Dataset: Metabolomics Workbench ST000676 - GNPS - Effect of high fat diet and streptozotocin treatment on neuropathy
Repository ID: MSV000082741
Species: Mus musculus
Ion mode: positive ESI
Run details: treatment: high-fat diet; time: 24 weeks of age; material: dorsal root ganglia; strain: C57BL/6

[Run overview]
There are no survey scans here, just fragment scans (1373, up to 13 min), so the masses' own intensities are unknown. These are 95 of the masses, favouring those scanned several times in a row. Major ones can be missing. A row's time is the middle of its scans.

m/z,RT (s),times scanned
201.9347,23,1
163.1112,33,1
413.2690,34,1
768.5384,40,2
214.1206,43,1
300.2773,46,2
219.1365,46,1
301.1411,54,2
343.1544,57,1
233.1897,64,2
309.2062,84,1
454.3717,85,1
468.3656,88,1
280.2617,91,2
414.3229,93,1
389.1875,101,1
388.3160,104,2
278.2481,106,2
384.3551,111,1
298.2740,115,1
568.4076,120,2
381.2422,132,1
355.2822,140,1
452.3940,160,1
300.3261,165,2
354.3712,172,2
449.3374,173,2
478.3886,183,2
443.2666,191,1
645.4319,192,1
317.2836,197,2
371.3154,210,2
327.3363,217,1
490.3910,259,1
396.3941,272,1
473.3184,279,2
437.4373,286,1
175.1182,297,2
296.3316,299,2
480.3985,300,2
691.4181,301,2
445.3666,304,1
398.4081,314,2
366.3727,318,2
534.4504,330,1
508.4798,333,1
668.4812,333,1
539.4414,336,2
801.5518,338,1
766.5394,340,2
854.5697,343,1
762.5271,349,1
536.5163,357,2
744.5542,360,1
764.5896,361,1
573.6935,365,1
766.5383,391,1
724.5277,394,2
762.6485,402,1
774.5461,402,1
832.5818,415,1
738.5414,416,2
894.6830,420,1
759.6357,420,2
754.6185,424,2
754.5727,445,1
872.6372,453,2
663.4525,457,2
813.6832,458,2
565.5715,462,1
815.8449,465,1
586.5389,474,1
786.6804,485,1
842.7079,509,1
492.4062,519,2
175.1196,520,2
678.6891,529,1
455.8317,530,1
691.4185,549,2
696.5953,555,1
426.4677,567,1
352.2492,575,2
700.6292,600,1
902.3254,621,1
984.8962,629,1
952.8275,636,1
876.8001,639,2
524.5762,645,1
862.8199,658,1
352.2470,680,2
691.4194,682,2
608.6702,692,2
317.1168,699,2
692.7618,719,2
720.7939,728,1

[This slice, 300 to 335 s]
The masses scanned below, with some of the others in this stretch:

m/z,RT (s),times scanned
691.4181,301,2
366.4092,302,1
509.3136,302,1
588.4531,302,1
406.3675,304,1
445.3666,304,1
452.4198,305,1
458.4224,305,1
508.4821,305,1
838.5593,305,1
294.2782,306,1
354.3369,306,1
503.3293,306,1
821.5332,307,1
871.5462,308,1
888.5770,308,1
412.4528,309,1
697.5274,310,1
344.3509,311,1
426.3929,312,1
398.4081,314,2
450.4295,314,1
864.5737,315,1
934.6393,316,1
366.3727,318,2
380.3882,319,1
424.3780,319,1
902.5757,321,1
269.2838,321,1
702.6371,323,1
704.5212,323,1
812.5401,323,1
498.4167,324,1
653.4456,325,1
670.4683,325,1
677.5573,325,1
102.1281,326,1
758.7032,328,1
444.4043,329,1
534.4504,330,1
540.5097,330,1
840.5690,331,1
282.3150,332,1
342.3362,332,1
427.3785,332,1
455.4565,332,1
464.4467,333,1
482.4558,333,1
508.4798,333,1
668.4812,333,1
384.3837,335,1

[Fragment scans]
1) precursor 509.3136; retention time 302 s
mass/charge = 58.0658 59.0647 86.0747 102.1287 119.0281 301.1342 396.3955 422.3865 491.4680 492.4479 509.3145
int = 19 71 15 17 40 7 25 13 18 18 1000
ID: Ion formula probably C30H47NaO3P+. Another ion of the same compound would help confirm this.

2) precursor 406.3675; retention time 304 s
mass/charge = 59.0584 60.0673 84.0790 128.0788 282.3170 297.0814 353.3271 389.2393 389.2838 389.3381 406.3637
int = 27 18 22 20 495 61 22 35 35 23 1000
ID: Tentative formulas, best first: C26H48NO2+ 0.48.

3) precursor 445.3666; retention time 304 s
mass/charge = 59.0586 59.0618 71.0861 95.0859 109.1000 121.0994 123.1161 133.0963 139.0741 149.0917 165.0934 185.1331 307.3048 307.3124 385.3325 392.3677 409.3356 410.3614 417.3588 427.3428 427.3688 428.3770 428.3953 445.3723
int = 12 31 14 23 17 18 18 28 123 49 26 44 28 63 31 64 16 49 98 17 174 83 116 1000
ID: By mass alone: 149.0917 C5H13N2O3+, 133.0963 C5H13N2O2+, 123.1161 C9H15+, 95.0859 C7H11+, 71.0861 C5H11+.

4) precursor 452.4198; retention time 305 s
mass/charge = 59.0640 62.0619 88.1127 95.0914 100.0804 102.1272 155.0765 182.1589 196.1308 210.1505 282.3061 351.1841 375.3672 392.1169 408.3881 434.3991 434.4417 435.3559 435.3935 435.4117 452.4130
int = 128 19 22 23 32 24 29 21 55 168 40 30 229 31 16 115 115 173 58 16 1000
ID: Precursor loses NH3 to 435.3935. By mass alone: 102.1272 C6H16N+, 88.1127 C5H14N+.

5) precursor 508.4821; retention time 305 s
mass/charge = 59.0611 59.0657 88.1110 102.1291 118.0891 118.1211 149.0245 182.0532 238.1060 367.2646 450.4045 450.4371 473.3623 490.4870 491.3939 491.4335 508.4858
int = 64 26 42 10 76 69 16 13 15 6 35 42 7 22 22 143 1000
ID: By mass alone: 88.1110 C5H14N+, 59.0611 C2H7N2+.

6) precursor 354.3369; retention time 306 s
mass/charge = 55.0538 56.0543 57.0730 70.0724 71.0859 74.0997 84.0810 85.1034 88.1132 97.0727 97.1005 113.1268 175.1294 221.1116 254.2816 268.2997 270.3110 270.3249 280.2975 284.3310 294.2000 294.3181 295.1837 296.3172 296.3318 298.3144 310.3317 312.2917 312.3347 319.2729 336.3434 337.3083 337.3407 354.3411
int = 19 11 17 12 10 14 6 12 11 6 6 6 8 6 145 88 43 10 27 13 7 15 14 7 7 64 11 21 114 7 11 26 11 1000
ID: Precursor loses C3H6 to 312.2917. By mass alone: 71.0859 C5H11+, 55.0538 C4H7+.

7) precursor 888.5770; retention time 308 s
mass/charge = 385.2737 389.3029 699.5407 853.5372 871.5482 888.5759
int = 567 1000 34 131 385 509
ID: Ion formula probably C50H83NO10P+.
Peak formulas, by exact mass:
385.2737 C25H37O3+
389.3029 C25H41O3+
853.5372 C50H78O9P+ loss of H2O + NH3
871.5482 C50H80O10P+ loss of NH3
888.5759 precursor

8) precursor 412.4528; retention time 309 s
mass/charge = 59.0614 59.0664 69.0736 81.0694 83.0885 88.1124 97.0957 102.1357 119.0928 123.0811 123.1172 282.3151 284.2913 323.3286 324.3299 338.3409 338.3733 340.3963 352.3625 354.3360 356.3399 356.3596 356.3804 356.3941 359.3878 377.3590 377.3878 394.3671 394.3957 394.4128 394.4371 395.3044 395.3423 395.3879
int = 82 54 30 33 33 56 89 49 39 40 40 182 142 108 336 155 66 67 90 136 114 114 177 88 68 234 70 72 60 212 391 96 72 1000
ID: By mass alone: 88.1124 C5H14N+, 59.0614 C2H7N2+.

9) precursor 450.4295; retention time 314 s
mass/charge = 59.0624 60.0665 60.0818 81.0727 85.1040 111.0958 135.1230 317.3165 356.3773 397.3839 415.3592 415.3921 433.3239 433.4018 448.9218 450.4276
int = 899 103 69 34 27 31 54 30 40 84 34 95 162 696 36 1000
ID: Ion formula probably C29H56NO2+.

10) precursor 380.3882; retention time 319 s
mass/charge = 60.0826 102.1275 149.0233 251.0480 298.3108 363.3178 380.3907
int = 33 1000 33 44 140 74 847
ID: By mass alone: 102.1275 C6H16N+. Tentative formulas, best first: C25H50NO+ 0.43.

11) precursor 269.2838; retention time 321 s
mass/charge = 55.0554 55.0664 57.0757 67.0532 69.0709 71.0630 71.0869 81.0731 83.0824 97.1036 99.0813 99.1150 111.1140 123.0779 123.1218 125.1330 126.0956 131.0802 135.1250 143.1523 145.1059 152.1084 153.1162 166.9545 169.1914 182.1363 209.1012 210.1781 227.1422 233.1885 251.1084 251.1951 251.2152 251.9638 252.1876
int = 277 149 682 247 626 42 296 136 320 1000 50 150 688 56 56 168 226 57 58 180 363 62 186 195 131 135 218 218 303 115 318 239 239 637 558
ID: Ion formula probably C18H37O+.

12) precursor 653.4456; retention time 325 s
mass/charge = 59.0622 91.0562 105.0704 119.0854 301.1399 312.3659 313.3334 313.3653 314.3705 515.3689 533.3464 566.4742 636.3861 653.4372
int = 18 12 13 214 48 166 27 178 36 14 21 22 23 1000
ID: By mass alone: 119.0854 C9H11+, 105.0704 C8H9+.

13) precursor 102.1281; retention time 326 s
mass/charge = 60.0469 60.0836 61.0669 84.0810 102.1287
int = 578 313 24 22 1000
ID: Ion formula probably C6H16N+.

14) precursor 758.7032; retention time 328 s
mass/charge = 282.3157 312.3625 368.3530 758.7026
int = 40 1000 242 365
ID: Tentative formulas, best first: C49H92NO4+ 0.52. Assuming C49H92NO4+: assigned ions: 368.3530 C23H46NO2+, 312.3625 C21H46N+.

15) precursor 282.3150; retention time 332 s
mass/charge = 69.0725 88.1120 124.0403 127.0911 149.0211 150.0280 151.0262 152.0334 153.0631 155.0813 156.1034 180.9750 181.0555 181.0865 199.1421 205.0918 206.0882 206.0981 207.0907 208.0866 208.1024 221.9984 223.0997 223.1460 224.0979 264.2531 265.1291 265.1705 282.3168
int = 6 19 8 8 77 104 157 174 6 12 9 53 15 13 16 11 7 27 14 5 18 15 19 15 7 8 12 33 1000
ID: Ion formula probably C19H40N+. May be an in-source fragment.

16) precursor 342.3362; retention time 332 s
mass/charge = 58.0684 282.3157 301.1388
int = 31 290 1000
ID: Ion formula probably C21H44NO2+. Some main peaks are unassigned, so the spectrum may be mixed.

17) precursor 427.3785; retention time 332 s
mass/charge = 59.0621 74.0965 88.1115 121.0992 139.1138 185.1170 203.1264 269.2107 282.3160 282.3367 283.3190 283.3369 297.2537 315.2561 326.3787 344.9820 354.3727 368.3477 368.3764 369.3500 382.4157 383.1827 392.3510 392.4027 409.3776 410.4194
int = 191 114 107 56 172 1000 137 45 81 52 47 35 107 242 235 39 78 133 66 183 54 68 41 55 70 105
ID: Ion C26H51O4+, likely [M+H]+ of C26H50O4; structure open.

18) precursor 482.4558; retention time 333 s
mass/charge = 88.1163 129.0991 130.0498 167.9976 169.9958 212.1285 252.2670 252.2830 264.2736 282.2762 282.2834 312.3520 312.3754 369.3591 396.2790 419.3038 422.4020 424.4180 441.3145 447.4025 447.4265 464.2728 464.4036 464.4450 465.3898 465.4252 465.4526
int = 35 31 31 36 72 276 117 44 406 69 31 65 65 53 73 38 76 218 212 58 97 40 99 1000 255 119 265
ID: Ion formula C30H60NO3+; adduct and structure open. This scan alone may not settle the call.

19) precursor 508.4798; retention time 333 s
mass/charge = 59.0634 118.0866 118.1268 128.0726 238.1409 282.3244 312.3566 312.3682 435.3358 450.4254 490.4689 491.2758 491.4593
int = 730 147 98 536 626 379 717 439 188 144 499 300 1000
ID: Precursor loses H2O to 490.4689. By mass alone: 118.0866 C5H12NO2+.

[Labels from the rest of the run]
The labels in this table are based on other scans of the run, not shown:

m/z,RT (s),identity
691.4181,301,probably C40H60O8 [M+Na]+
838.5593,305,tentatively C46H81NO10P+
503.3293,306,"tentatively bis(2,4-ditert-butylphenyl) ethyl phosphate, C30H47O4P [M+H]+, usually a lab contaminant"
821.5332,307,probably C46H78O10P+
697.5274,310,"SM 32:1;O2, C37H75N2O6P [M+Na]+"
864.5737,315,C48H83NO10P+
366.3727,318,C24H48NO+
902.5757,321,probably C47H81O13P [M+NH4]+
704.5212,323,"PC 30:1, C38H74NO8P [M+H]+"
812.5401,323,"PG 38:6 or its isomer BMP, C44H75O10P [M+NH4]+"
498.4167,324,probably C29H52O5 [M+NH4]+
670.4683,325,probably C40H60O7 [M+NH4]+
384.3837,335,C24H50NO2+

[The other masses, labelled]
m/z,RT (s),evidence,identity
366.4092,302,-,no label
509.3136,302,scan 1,tentatively C30H47NaO3P+
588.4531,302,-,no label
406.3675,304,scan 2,no label
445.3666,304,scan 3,no label
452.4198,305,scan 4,no label
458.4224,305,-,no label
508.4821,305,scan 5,no label
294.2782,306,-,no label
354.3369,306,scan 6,no label
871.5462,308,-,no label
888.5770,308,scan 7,tentatively C50H83NO10P+
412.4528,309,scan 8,no label
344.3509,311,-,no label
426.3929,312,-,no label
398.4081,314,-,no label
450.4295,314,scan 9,tentatively C29H56NO2+
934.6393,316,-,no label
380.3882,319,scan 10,no label
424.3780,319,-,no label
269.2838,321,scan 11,tentatively C18H37O+
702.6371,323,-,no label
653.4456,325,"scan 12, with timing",probably [M+H]+ of the molecule that gives 670.4683 (C40H60O7)
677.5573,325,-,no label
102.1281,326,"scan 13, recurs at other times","tentatively C6H16N+ (perhaps background, or a peak's tail)"
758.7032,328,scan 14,no label
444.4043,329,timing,probably [M+NH4]+ of the molecule that gives 427.3785 (C26H50O4)
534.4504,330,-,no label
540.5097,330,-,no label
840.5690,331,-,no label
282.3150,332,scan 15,tentatively C19H40N+
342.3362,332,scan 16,tentatively C21H44NO2+ (the spectrum may be mixed)
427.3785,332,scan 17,probably C26H50O4 [M+H]+
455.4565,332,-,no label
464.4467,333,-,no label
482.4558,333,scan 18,probably C30H60NO3+
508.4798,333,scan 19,no label
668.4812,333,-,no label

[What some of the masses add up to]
- At 325 s, 2 masses probably come from one molecule, C40H60O7: 670.4683 [M+NH4]+ and 653.4456 [M+H]+.
- At 332 s, 2 masses probably come from one molecule, C26H50O4: 427.3785 [M+H]+ and 444.4043 [M+NH4]+.